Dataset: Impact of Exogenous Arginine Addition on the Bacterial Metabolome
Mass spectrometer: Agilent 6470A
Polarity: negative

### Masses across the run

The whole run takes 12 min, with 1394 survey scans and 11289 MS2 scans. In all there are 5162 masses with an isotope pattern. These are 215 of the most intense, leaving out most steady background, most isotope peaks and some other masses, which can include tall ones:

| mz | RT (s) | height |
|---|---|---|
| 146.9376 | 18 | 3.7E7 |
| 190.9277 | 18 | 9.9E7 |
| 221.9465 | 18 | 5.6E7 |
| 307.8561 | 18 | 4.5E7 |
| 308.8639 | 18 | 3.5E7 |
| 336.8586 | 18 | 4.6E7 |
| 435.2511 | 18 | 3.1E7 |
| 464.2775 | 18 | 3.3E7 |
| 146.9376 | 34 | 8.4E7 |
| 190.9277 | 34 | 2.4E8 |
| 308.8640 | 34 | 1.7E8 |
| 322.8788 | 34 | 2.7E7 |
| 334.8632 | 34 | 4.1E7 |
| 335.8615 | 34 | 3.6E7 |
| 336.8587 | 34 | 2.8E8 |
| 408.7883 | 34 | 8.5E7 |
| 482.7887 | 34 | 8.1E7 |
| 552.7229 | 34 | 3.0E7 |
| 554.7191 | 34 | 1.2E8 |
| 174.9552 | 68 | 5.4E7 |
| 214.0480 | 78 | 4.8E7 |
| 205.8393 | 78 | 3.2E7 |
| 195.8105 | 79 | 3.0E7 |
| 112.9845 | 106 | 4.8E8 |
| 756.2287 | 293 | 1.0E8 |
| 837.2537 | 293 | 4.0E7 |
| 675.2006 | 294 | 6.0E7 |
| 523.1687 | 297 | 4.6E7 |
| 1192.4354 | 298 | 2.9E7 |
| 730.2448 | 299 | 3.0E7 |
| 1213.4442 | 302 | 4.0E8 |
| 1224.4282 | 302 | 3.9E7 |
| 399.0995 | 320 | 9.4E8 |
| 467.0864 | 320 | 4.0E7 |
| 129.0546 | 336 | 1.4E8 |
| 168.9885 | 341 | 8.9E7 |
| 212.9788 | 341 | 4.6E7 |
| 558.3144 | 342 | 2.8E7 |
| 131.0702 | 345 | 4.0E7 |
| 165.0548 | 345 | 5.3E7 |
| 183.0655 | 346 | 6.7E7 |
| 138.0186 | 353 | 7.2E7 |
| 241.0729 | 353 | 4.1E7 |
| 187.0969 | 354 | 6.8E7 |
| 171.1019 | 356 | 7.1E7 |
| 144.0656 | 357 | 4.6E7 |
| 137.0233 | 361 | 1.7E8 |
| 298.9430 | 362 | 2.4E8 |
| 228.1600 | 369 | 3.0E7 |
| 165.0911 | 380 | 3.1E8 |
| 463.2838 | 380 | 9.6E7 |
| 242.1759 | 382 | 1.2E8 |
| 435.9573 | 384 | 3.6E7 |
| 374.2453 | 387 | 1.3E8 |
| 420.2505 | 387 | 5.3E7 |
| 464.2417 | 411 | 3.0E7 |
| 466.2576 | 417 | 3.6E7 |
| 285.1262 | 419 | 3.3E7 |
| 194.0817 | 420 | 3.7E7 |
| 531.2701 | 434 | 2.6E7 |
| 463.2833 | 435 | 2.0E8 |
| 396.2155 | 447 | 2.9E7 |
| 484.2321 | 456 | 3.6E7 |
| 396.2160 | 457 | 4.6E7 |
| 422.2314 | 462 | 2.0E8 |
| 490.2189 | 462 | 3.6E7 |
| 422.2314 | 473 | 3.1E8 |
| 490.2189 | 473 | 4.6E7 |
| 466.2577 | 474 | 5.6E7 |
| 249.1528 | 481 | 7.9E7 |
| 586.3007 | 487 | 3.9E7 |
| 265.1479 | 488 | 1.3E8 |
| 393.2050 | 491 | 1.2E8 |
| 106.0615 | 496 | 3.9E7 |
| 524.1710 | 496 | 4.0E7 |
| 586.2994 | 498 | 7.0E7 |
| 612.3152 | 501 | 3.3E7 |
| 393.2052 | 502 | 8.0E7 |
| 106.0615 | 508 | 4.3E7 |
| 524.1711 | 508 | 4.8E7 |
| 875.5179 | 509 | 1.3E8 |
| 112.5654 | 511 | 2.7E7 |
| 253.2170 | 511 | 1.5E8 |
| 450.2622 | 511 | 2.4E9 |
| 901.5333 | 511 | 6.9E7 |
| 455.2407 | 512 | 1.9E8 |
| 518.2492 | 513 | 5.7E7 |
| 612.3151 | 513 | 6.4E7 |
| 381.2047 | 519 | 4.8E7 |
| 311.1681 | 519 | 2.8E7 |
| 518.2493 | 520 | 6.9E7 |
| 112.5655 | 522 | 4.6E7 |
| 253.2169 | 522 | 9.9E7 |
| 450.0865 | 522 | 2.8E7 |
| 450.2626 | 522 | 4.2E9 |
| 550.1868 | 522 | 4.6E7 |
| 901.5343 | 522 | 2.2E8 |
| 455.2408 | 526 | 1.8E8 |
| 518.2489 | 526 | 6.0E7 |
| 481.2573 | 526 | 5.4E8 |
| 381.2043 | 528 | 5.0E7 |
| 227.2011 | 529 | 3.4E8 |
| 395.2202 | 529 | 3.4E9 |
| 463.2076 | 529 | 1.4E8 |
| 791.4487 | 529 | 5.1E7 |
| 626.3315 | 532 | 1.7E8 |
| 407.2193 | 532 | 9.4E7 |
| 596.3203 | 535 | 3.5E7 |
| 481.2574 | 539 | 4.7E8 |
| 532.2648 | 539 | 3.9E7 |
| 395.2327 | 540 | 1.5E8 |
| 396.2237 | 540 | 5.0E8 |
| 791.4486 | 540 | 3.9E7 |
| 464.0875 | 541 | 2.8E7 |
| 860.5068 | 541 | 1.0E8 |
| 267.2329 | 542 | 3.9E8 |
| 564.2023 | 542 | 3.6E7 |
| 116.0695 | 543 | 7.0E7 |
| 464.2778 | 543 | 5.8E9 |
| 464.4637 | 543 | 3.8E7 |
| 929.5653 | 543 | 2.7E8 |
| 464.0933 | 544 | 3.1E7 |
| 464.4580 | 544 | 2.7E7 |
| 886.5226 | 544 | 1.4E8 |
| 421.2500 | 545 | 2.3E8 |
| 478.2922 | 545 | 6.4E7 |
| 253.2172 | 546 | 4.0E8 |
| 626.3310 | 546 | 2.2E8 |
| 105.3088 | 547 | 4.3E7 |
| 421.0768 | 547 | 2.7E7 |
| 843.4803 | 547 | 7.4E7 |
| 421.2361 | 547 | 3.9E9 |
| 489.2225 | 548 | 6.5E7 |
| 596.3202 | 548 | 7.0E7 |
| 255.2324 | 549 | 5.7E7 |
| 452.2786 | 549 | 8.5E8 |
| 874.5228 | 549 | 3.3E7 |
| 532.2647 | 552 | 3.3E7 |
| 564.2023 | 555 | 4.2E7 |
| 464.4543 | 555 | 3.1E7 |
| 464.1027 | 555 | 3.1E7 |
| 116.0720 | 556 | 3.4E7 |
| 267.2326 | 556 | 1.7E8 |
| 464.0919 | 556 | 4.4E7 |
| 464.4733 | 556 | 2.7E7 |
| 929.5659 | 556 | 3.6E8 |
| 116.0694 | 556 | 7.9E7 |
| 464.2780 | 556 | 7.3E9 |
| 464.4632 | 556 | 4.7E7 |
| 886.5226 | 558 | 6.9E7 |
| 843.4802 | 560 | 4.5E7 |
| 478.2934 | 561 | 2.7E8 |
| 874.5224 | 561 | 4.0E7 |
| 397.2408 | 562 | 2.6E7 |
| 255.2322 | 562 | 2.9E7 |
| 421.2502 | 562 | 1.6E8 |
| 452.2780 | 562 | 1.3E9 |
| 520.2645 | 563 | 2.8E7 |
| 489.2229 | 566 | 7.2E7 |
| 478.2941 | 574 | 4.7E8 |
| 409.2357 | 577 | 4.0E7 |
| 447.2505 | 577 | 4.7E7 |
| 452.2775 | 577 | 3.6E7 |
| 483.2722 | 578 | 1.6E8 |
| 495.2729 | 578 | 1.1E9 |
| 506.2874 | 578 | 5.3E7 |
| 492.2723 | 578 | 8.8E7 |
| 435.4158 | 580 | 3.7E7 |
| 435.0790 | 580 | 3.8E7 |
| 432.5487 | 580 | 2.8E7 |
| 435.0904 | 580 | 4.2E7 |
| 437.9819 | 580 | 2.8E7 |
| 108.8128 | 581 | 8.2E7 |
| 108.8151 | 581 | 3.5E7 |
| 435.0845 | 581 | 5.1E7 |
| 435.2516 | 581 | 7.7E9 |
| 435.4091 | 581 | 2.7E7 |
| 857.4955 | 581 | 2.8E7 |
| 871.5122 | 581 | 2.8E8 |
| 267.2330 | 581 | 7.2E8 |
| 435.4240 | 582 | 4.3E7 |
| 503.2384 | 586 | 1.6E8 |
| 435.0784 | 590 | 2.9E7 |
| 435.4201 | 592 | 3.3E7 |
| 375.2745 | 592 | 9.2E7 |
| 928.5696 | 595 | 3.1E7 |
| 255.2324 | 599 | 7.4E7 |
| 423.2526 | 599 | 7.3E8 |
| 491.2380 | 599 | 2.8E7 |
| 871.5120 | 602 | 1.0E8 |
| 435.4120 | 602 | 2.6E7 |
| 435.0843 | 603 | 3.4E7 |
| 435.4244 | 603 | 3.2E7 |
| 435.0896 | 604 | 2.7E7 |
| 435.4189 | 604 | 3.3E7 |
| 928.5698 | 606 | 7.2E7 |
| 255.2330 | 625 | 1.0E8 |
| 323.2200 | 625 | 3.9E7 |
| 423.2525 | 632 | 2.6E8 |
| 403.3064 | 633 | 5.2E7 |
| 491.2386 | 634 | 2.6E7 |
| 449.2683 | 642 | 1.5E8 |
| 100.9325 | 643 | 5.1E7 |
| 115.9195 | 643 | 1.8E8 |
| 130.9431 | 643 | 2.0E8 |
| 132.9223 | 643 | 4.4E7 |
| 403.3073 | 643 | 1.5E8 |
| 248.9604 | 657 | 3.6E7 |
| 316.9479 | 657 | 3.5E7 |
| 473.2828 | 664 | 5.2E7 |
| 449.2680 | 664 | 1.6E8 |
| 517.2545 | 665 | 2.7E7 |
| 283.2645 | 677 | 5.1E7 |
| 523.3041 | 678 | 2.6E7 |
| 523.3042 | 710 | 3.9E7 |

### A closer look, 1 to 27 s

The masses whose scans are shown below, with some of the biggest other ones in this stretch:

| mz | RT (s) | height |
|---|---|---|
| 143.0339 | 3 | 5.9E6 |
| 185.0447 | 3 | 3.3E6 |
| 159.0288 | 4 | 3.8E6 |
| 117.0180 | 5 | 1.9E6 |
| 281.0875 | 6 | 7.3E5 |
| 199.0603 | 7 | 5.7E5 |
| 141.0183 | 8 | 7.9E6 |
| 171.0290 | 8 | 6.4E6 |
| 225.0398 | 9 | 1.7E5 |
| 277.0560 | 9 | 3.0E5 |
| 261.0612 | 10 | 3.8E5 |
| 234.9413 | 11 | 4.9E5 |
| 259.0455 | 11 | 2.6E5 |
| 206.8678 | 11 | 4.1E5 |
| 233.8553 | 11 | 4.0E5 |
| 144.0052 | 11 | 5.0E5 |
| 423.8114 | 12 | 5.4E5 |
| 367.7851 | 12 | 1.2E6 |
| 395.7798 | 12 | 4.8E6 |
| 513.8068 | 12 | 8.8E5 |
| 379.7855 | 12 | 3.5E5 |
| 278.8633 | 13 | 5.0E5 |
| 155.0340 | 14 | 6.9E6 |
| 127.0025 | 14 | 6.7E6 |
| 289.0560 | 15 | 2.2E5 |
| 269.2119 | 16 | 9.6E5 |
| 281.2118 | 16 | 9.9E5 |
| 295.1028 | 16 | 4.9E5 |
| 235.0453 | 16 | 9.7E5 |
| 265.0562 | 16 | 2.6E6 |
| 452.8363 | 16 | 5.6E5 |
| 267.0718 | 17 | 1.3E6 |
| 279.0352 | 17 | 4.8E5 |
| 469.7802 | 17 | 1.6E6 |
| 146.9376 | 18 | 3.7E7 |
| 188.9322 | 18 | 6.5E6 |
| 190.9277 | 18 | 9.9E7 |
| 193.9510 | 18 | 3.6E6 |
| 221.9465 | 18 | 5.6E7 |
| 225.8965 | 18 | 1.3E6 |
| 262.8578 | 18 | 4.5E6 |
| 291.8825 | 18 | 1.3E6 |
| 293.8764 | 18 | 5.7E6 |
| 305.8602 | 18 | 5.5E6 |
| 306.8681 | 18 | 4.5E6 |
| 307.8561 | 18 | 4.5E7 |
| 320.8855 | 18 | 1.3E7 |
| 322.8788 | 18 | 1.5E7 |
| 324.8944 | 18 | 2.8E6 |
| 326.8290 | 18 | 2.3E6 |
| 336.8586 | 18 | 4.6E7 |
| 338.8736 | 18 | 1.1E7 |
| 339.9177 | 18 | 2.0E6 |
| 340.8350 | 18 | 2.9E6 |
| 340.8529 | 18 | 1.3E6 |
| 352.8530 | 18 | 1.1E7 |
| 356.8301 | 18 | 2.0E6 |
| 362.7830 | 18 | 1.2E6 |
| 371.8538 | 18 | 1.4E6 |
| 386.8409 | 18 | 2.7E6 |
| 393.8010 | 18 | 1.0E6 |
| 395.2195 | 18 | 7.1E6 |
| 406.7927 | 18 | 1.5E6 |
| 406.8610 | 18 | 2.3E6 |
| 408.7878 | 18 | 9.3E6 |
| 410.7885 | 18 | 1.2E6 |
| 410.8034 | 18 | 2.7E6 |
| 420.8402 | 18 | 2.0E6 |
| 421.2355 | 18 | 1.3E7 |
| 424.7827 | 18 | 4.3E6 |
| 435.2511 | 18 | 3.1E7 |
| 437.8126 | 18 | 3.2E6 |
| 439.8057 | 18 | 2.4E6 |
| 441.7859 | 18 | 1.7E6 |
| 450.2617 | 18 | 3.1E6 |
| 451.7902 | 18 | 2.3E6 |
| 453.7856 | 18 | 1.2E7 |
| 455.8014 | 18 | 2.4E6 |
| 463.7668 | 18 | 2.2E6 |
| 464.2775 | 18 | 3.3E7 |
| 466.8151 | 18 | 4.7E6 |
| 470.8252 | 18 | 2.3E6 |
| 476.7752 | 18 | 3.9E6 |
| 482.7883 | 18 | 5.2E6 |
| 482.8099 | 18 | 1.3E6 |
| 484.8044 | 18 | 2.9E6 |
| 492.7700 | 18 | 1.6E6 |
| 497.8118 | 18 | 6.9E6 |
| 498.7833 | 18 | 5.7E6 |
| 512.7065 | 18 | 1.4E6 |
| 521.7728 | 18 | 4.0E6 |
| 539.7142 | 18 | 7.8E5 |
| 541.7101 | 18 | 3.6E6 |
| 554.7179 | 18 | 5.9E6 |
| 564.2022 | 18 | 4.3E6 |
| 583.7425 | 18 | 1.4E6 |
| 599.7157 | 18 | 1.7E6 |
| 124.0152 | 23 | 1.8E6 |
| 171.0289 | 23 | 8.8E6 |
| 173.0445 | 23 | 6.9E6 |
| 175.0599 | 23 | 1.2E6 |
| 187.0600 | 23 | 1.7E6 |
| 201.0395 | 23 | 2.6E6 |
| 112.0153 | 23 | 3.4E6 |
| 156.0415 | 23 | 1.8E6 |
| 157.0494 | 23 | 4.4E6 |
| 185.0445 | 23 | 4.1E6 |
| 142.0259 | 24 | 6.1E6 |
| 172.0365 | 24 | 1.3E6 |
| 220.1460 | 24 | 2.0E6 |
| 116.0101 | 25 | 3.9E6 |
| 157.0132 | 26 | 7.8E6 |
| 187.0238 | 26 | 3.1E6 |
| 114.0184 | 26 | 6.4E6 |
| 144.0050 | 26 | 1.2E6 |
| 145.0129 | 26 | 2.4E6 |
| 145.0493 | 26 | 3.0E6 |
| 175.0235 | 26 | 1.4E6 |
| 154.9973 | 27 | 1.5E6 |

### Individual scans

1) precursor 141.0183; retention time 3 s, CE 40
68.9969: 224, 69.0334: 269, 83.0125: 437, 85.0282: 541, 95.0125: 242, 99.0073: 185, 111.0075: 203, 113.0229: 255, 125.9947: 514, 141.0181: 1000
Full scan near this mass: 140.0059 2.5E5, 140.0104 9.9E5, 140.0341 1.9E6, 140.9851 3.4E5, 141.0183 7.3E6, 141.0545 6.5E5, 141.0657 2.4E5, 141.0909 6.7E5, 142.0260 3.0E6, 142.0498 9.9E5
Ion formula C6H5O4-; adduct and structure open.
Assigned peaks: 141.0181 C6H5O4- precursor; 113.0229 C5H5O3- loss of CO; 111.0075 C5H3O3- loss of CH2O; 99.0073 C4H3O3- loss of C2H2O; 95.0125 C5H3O2- loss of CH2O2; 85.0282 C4H5O2- loss of C2O2; 83.0125 C4H3O2- loss of C2H2O2; 69.0334 C4H5O- loss of C2O3; 68.9969 C3HO2- loss of C3H4O2

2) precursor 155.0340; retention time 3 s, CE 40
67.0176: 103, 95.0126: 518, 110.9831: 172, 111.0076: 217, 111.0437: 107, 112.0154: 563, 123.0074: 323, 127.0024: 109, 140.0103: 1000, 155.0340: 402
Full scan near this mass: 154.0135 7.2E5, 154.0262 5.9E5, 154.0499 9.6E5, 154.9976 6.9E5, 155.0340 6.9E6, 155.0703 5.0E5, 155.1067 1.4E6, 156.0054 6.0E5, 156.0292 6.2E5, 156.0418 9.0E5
Ion formula C7H7O4-; adduct and structure open.
Assigned peaks: 155.0340 C7H7O4- precursor; 140.0103 C6H4O4-•; 127.0024 C5H3O4- loss of C2H4; 112.0154 C5H4O3-•; 111.0437 C6H7O2- loss of CO2; 111.0076 C5H3O3- loss of C2H4O; 95.0126 C5H3O2- loss of C2H4O2; 67.0176 C4H3O- loss of C3H4O3

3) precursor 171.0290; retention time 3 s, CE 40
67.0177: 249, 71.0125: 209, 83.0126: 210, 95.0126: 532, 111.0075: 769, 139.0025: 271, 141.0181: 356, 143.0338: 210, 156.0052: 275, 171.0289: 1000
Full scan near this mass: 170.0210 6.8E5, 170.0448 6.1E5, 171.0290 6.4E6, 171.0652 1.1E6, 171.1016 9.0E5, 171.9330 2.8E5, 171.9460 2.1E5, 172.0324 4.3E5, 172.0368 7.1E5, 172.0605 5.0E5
Ion formula C7H7O5-; adduct and structure open.
Assigned peaks: 171.0289 C7H7O5- precursor; 156.0052 C6H4O5-•; 143.0338 C6H7O4- loss of CO; 141.0181 C6H5O4- loss of CH2O; 111.0075 C5H3O3- loss of C2H4O2; 95.0126 C5H3O2- loss of C2H4O3; 83.0126 C4H3O2- loss of C3H4O3; 71.0125 C3H3O2- loss of C4H4O3; 67.0177 C4H3O- loss of C3H4O4

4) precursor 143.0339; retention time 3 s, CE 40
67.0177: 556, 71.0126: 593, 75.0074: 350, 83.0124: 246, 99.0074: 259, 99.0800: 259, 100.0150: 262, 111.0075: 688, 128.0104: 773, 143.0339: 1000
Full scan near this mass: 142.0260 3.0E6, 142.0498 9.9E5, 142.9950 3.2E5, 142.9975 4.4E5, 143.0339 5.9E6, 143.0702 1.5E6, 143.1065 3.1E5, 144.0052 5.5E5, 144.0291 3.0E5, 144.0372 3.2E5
Ion formula C6H7O4-; adduct and structure open.
Assigned peaks: 143.0339 C6H7O4- precursor; 128.0104 C5H4O4-•; 111.0075 C5H3O3- loss of CH4O; 99.0074 C4H3O3- loss of C2H4O; 83.0124 C4H3O2- loss of C2H4O2; 75.0074 C2H3O3- loss of C4H4O; 71.0126 C3H3O2- loss of C3H4O2; 67.0177 C4H3O- loss of C2H4O3

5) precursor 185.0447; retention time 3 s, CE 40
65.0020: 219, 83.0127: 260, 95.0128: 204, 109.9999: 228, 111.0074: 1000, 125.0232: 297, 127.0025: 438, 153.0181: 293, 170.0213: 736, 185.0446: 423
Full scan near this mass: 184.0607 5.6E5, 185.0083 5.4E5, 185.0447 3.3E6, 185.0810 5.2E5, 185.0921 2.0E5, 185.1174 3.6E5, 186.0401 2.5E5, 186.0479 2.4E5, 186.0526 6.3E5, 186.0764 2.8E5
Ion formula probably C8H9O5-.
Assigned peaks: 185.0446 C8H9O5- precursor; 170.0213 C7H6O5-•; 153.0181 C7H5O4- loss of CH4O; 127.0025 C5H3O4- loss of C3H6O; 125.0232 C6H5O3- loss of C2H4O2; 111.0074 C5H3O3- loss of C3H6O2; 95.0128 C5H3O2- loss of C3H6O3; 83.0127 C4H3O2- loss of C4H6O3; 65.0020 C4HO- loss of C4H8O4

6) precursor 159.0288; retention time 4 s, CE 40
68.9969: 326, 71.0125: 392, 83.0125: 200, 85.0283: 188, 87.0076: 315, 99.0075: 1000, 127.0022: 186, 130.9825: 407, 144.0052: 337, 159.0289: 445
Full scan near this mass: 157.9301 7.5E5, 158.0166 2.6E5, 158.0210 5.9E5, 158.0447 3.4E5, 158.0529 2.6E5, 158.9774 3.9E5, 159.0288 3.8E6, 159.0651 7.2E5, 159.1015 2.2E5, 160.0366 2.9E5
Ion formula C6H7O5-; adduct and structure open.
Assigned peaks: 159.0289 C6H7O5- precursor; 144.0052 C5H4O5-•; 127.0022 C5H3O4- loss of CH4O; 99.0075 C4H3O3- loss of C2H4O2; 87.0076 C3H3O3- loss of C3H4O2; 85.0283 C4H5O2- loss of C2H2O3; 83.0125 C4H3O2- loss of C2H4O3; 71.0125 C3H3O2- loss of C3H4O3; 68.9969 C3HO2- loss of C3H6O3

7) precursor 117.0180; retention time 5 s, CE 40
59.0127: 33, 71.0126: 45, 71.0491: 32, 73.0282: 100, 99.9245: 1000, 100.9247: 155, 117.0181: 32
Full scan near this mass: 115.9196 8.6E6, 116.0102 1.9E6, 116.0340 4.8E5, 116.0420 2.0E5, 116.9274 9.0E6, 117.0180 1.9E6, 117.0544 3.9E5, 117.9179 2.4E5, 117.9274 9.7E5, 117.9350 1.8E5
Ion C4H5O4-, likely [M-H]- of C4H6O4; structure open. The spectrum may be mixed.

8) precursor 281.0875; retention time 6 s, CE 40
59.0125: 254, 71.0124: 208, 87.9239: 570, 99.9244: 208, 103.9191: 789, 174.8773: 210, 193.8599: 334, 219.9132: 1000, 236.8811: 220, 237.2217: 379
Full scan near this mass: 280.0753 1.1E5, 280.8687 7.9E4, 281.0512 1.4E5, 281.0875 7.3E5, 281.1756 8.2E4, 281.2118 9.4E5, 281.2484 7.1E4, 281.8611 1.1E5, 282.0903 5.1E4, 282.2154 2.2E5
Not annotated. The spectrum may be mixed.

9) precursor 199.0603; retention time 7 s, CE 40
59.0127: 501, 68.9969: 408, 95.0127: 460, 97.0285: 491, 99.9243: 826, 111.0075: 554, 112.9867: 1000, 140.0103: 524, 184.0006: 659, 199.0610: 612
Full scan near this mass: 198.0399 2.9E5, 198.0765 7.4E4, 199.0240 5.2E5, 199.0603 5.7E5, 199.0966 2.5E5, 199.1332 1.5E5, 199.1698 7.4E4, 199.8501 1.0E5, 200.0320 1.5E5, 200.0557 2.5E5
Ion formula probably C9H11O5-. The spectrum may be mixed.
Assigned peaks: 199.0610 C9H11O5- precursor; 140.0103 C6H4O4-•; 112.9867 C4HO4- loss of C5H10O; 111.0075 C5H3O3- loss of C4H8O2; 97.0285 C5H5O2- loss of C4H6O3; 95.0127 C5H3O2- loss of C4H8O3; 68.9969 C3HO2- loss of C6H10O3; 59.0127 C2H3O2- loss of C7H8O3

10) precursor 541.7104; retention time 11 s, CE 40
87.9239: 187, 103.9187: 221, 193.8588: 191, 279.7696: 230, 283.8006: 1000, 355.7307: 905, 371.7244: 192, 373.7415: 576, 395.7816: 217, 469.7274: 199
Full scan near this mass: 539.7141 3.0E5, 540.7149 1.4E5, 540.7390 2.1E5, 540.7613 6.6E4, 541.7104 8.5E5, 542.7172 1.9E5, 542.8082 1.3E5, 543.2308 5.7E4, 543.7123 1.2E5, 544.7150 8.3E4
Reads as inorganic or metal-containing ion.

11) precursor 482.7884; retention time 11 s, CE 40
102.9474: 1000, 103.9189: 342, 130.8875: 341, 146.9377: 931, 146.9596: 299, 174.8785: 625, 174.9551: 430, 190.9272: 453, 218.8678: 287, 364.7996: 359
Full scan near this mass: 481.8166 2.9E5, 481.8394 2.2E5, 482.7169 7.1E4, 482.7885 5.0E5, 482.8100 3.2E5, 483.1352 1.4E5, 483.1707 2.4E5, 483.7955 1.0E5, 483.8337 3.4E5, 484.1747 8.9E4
Reads as inorganic or metal-containing ion. The spectrum may be mixed.

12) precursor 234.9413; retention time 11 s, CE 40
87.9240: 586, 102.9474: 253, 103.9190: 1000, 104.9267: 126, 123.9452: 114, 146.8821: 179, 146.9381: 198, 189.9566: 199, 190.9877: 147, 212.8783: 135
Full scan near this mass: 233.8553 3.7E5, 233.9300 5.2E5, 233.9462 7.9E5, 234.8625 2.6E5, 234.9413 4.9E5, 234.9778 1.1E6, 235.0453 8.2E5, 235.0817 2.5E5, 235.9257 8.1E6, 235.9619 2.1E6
Reads as inorganic or metal-containing ion. The spectrum may be mixed.

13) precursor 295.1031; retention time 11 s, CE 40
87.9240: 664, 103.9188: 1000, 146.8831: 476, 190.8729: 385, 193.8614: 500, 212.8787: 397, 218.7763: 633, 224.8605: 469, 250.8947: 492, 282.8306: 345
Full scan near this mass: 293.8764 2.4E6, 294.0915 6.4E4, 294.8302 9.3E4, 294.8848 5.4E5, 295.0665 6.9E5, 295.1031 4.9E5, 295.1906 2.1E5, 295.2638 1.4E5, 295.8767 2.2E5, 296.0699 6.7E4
No annotation. The spectrum may be mixed.

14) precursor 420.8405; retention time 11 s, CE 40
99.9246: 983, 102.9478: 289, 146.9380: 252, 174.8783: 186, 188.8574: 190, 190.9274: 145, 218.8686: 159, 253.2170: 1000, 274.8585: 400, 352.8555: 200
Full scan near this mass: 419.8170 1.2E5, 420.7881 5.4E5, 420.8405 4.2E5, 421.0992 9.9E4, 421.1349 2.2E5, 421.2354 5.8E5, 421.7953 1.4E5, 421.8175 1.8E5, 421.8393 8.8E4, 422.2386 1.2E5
Reads as inorganic or metal-containing ion. The spectrum may be mixed.

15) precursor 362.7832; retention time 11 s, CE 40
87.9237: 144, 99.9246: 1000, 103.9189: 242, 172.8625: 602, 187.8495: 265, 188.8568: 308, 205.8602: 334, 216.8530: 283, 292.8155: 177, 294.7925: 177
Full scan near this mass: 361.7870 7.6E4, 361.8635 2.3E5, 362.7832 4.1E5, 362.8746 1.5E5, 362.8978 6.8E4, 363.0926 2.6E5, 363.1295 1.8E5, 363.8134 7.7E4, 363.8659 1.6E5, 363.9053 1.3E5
Reads as inorganic or metal-containing ion. The spectrum may be mixed.

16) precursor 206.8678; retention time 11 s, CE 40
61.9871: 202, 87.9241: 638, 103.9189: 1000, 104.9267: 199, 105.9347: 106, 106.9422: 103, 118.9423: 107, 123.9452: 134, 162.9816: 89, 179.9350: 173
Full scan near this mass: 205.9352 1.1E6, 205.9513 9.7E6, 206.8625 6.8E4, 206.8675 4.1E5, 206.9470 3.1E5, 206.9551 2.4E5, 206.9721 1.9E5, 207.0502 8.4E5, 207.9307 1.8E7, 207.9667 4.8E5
Reads as inorganic or metal-containing ion. The spectrum may be mixed.

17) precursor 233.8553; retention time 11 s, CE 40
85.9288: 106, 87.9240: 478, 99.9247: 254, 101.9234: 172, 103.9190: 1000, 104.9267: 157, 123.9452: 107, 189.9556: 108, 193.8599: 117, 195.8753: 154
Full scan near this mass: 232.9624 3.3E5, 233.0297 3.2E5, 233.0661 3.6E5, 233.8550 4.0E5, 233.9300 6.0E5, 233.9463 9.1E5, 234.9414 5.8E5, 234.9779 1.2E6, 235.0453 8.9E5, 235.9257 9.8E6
Reads as inorganic or metal-containing ion. The spectrum may be mixed.

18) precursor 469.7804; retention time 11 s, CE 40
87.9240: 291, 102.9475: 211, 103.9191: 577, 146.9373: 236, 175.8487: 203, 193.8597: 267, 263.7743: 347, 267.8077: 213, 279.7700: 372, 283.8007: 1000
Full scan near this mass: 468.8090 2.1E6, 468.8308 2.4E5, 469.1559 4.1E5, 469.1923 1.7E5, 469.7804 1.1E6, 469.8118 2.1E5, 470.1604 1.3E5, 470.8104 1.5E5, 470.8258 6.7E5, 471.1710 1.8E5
Reads as inorganic or metal-containing ion.

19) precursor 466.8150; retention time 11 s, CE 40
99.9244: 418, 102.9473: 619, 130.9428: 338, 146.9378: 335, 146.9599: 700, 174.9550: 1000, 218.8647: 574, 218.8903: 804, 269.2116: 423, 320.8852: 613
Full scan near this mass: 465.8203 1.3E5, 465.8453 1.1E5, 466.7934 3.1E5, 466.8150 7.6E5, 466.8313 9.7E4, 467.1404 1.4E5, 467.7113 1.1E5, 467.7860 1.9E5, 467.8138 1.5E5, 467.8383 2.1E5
Reads as inorganic or metal-containing ion.

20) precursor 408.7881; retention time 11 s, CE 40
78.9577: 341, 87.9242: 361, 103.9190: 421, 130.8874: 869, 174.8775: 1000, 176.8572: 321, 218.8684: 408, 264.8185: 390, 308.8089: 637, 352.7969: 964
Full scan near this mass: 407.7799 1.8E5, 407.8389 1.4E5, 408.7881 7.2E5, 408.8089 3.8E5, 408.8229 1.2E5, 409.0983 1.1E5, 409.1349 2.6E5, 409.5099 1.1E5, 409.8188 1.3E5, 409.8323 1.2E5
Reads as inorganic or metal-containing ion. The spectrum may be mixed.

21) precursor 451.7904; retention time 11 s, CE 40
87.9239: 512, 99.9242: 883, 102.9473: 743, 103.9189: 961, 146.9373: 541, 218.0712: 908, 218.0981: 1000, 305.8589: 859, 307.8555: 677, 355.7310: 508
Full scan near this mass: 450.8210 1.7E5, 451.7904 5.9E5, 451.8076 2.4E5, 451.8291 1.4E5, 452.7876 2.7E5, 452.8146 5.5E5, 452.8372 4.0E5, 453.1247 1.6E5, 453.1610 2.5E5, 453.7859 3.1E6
Reads as inorganic or metal-containing ion. The spectrum may be mixed.

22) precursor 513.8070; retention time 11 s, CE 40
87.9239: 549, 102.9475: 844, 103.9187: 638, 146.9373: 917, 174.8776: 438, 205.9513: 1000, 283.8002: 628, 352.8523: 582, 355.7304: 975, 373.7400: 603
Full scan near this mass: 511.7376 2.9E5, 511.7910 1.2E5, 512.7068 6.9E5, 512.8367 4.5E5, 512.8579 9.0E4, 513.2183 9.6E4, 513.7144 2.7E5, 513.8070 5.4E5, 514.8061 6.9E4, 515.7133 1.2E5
Reads as inorganic or metal-containing ion.

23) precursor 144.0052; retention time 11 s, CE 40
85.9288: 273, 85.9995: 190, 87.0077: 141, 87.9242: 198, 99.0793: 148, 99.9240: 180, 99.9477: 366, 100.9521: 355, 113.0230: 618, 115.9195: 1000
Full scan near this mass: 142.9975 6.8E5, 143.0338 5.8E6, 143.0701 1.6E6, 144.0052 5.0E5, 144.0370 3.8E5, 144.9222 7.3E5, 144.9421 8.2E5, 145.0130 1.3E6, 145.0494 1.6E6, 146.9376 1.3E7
Reads as inorganic or metal-containing ion. A better scan would help confirm this. The spectrum may be mixed.

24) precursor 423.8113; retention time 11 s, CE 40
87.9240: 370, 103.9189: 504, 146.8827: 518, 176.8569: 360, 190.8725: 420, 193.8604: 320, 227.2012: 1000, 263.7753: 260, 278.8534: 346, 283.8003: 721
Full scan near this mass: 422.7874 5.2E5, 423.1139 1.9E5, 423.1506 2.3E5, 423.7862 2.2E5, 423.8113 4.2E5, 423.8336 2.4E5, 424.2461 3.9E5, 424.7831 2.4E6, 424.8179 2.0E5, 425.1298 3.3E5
Reads as inorganic or metal-containing ion. The spectrum may be mixed.

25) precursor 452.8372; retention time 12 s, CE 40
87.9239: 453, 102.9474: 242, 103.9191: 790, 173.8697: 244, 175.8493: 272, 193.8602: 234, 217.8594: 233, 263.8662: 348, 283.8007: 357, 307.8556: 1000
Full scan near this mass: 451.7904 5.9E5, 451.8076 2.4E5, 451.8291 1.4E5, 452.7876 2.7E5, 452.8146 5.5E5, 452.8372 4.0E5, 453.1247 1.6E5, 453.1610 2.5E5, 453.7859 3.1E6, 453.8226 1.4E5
Reads as inorganic or metal-containing ion. The spectrum may be mixed.

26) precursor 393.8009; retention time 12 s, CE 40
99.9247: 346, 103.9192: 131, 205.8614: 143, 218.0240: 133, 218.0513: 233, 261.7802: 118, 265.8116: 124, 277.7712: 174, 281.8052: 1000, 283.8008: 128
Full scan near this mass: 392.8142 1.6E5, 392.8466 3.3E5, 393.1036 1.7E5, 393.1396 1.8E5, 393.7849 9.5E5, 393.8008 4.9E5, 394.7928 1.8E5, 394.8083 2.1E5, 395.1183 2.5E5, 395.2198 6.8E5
Reads as inorganic or metal-containing ion. The spectrum may be mixed.

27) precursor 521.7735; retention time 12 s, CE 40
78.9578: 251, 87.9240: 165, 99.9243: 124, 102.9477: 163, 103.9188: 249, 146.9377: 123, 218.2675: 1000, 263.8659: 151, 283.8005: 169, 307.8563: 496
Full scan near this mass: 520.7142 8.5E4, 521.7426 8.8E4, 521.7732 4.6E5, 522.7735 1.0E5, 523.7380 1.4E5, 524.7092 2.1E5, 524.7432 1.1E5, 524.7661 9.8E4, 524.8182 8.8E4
Reads as inorganic or metal-containing ion.

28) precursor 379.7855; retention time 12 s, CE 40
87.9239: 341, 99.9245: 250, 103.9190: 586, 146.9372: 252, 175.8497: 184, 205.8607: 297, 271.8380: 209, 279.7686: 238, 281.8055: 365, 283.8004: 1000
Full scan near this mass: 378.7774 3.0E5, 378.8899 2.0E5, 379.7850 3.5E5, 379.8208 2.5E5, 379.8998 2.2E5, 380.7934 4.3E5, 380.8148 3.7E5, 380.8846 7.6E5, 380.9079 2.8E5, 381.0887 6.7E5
Reads as inorganic or metal-containing ion. The spectrum may be mixed.

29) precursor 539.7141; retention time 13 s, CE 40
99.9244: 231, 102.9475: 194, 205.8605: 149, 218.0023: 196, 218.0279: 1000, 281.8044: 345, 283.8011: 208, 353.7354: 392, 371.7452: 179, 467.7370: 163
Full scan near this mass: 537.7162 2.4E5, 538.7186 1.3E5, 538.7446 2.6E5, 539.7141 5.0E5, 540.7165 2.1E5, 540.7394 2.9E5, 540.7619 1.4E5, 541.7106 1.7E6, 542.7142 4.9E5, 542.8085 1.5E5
Reads as inorganic or metal-containing ion.

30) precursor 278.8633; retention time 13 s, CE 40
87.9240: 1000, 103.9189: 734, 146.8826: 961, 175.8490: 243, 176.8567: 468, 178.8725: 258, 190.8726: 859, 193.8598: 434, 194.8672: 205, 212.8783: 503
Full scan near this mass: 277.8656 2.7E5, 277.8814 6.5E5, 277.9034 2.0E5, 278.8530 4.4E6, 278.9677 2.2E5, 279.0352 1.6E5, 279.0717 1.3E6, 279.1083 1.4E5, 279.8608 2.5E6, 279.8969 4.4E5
Reads as inorganic or metal-containing ion. The spectrum may be mixed.

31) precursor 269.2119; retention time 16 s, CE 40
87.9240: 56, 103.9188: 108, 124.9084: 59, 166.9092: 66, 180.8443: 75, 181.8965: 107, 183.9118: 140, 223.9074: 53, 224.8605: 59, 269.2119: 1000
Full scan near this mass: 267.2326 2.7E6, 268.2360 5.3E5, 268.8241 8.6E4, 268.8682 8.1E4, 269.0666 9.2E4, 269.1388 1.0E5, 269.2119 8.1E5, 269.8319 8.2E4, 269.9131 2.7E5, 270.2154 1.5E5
Ion formula probably C16H29O3-. The spectrum may be mixed.

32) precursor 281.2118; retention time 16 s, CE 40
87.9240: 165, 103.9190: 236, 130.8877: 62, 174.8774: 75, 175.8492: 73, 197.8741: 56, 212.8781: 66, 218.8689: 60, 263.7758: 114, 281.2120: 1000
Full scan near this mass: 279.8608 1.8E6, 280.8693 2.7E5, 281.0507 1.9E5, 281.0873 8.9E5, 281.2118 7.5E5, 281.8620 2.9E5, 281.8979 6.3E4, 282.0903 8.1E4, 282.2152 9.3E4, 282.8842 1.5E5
Ion formula probably C17H29O3-. A better scan would help confirm this. The spectrum may be mixed.

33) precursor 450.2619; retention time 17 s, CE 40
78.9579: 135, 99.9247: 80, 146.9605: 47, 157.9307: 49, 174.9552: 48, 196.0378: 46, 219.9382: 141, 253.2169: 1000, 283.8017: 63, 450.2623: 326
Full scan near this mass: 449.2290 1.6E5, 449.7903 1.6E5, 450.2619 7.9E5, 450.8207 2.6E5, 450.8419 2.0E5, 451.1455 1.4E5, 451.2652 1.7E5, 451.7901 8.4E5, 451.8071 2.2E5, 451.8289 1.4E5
Ion C21H41NO7P-, likely [M-H]- of C21H42NO7P; structure open.
Assigned peaks: 450.2623 C21H41NO7P- precursor; 253.2169 C16H29O2- loss of C5H12NO5P; 196.0378 C5H11NO5P-; 78.9579 O3P-

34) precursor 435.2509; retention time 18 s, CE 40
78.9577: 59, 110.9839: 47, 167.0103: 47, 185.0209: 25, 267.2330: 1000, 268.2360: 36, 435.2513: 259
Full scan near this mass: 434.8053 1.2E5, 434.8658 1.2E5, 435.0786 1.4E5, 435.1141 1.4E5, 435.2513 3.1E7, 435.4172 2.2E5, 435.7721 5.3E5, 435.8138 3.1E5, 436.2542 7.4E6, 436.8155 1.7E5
[M-H]- of LPA 18:1, C21H41O7P.
Assigned peaks: 435.2513 C21H40O7P- precursor; 267.2330 C17H31O2- loss of C4H9O5P; 167.0103 C4H8O5P-; 110.9839 CH4O4P-; 78.9577 O3P-

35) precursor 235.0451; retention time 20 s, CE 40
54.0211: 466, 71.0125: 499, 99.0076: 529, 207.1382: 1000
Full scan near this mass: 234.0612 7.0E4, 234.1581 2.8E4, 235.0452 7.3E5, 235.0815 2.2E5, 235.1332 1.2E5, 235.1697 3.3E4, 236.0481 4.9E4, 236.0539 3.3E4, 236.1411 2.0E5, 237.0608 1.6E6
Ion formula probably C8H11O8-. Another ion of the same compound would help confirm this.

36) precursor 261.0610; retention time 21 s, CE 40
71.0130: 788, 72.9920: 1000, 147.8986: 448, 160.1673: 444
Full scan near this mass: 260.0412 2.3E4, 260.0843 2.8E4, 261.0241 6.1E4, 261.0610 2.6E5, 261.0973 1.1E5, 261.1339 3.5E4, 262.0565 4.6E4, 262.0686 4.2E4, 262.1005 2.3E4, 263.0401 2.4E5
Ion formula probably C10H13O8-.
Assigned peaks: 72.9920 C2HO3- loss of C8H12O5; 71.0130 C3H3O2- loss of C7H10O6

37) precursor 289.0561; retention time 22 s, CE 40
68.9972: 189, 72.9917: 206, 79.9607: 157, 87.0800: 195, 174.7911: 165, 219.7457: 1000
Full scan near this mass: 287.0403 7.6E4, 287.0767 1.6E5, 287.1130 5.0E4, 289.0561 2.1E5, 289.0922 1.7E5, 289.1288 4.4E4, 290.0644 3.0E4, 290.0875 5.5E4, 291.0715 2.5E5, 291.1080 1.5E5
Ion formula probably C11H13O9-. Another ion of the same compound would help confirm this. Some main peaks are unassigned, so the spectrum may be mixed. The spectrum may be mixed.

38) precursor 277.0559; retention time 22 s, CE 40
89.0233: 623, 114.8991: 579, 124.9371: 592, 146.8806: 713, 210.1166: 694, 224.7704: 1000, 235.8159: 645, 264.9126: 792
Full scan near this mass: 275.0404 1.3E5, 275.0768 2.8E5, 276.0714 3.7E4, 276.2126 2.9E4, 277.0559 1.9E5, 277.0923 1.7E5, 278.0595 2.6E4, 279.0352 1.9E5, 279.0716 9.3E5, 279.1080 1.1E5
Reads as inorganic or metal-containing ion.

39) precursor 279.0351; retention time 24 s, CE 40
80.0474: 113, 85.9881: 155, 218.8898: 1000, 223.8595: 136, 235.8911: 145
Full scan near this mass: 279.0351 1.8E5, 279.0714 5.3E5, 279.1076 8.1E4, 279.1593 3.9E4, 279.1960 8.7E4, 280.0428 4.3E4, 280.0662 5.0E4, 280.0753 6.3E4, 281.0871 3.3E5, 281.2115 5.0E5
Reads as inorganic or metal-containing ion. The spectrum may be mixed.

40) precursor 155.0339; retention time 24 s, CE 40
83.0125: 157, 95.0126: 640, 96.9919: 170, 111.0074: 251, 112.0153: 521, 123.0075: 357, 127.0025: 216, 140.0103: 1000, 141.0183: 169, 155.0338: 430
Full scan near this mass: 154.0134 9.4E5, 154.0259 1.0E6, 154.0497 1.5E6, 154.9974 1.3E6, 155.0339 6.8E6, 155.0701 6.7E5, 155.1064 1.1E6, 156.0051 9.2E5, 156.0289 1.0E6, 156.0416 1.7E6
Ion formula C7H7O4-; adduct and structure open.
Assigned peaks: 155.0338 C7H7O4- precursor; 141.0183 C6H5O4- loss of CH2; 140.0103 C6H4O4-•; 127.0025 C5H3O4- loss of C2H4; 112.0153 C5H4O3-•; 111.0074 C5H3O3- loss of C2H4O; 96.9919 C4HO3- loss of C3H6O; 95.0126 C5H3O2- loss of C2H4O2; 83.0125 C4H3O2- loss of C3H4O2

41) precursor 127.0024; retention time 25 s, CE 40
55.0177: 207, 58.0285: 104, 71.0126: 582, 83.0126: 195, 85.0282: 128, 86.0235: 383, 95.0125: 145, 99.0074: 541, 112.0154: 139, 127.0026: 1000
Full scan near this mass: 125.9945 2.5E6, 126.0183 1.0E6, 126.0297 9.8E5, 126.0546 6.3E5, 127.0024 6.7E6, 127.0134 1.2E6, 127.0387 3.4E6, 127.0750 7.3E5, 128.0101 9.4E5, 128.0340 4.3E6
Ion C5H3O4-, likely [M-H]- of C5H4O4; structure open. The spectrum may be mixed.
Assigned peaks: 127.0026 C5H3O4- precursor; 99.0074 C4H3O3- loss of CO; 83.0126 C4H3O2- loss of CO2; 71.0126 C3H3O2- loss of C2O2; 55.0177 C3H3O- loss of C2O3

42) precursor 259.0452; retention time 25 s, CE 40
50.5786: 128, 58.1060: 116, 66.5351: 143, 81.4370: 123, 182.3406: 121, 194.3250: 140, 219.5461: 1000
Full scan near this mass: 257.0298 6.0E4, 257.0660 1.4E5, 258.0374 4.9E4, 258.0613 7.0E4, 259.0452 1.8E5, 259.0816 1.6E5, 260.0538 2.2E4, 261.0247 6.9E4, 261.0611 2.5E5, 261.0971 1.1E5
Ion formula probably C10H11O8-. A better scan would help confirm this. Some main peaks are unassigned, so the spectrum may be mixed.

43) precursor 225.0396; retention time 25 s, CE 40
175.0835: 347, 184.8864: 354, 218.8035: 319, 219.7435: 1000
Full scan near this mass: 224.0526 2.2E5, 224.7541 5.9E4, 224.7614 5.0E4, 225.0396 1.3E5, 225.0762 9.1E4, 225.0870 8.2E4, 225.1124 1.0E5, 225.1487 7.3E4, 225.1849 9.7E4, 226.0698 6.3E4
Ion formula probably C10H9O6-. Another ion of the same compound would help confirm this. The spectrum may be mixed.

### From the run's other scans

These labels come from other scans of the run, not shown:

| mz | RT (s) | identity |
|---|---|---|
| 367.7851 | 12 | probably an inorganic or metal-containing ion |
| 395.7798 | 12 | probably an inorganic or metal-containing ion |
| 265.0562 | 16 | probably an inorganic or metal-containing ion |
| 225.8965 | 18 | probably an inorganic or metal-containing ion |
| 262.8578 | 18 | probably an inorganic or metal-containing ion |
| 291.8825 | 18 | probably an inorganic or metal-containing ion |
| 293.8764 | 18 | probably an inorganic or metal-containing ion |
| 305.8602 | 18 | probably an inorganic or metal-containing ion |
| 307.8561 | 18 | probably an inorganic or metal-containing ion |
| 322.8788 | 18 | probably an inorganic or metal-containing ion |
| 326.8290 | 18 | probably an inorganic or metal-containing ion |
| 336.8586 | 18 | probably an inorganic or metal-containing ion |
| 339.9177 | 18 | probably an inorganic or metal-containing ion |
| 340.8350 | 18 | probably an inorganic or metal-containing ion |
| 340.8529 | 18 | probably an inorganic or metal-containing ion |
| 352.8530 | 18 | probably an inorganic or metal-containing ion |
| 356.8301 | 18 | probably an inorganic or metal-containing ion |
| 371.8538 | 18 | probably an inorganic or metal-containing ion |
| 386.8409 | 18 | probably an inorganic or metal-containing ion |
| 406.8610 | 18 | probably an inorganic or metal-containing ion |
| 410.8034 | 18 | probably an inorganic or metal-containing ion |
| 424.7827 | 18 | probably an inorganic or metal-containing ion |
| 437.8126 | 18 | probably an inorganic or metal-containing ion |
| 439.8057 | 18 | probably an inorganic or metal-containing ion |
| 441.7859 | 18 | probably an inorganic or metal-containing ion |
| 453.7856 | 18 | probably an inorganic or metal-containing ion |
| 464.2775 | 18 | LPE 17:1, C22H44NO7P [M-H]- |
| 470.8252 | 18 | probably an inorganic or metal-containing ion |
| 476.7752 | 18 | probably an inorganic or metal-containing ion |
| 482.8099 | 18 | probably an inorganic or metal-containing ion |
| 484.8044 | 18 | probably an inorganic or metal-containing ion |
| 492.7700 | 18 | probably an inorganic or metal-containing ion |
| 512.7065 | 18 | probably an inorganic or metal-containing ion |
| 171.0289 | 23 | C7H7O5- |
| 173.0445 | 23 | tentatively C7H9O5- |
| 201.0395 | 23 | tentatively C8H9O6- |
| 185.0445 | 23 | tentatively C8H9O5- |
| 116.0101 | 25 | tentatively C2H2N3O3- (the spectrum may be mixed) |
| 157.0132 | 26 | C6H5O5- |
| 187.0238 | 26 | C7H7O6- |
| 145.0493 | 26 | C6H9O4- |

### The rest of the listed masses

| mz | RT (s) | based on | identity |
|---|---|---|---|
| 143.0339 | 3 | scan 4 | C6H7O4- |
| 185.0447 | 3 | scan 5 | tentatively C8H9O5- |
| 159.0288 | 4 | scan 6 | C6H7O5- |
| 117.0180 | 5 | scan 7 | probably C4H6O4 [M-H]- (the spectrum may be mixed) |
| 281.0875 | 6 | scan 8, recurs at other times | no label (perhaps background, or a peak's tail) |
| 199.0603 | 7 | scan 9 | tentatively C9H11O5- (the spectrum may be mixed) |
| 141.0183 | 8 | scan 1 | C6H5O4- |
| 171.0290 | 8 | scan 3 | C7H7O5- |
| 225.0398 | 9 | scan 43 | tentatively C10H9O6- (the spectrum may be mixed) |
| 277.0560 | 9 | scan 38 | probably an inorganic or metal-containing ion |
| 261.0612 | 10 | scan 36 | tentatively C10H13O8- |
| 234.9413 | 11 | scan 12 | probably an inorganic or metal-containing ion |
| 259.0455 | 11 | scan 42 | tentatively C10H11O8- (the spectrum may be mixed) |
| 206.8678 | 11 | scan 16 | probably an inorganic or metal-containing ion |
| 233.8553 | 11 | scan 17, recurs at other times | probably an inorganic or metal-containing ion (perhaps background, or a peak's tail) |
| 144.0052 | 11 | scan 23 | probably an inorganic or metal-containing ion |
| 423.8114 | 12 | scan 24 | probably an inorganic or metal-containing ion |
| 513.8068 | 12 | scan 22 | probably an inorganic or metal-containing ion |
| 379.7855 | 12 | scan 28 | probably an inorganic or metal-containing ion |
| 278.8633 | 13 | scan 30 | probably an inorganic or metal-containing ion |
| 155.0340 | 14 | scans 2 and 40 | C7H7O4- |
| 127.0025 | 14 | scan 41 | probably C5H4O4 [M-H]- (the spectrum may be mixed) |
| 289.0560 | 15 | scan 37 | tentatively C11H13O9- (the spectrum may be mixed) |
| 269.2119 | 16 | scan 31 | tentatively C16H29O3- (the spectrum may be mixed) |
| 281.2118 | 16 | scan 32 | tentatively C17H29O3- (the spectrum may be mixed) |
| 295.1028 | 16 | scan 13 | no label |
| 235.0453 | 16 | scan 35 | tentatively C8H11O8- |
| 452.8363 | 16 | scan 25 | probably an inorganic or metal-containing ion |
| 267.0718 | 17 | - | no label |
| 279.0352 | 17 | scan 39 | probably an inorganic or metal-containing ion |
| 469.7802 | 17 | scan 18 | probably an inorganic or metal-containing ion |
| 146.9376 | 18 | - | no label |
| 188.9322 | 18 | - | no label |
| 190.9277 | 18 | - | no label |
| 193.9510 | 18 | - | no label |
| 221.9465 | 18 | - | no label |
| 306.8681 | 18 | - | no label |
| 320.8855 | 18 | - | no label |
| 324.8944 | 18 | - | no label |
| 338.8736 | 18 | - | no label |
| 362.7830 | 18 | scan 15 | probably an inorganic or metal-containing ion |
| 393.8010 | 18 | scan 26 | probably an inorganic or metal-containing ion |
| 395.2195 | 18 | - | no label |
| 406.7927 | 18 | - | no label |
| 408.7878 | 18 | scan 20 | probably an inorganic or metal-containing ion |
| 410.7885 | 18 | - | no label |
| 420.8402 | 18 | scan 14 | probably an inorganic or metal-containing ion |
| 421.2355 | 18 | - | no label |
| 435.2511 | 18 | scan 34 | LPA 18:1, C21H41O7P [M-H]- |
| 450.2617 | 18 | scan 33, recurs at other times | probably C21H42NO7P [M-H]- (perhaps background, or a peak's tail) |
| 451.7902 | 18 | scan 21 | probably an inorganic or metal-containing ion |
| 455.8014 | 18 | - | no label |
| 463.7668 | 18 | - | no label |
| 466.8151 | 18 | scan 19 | probably an inorganic or metal-containing ion |
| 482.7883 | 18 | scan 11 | probably an inorganic or metal-containing ion |
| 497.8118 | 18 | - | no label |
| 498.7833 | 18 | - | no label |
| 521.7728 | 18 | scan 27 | probably an inorganic or metal-containing ion |
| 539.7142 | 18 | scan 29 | probably an inorganic or metal-containing ion |
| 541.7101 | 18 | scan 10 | probably an inorganic or metal-containing ion |
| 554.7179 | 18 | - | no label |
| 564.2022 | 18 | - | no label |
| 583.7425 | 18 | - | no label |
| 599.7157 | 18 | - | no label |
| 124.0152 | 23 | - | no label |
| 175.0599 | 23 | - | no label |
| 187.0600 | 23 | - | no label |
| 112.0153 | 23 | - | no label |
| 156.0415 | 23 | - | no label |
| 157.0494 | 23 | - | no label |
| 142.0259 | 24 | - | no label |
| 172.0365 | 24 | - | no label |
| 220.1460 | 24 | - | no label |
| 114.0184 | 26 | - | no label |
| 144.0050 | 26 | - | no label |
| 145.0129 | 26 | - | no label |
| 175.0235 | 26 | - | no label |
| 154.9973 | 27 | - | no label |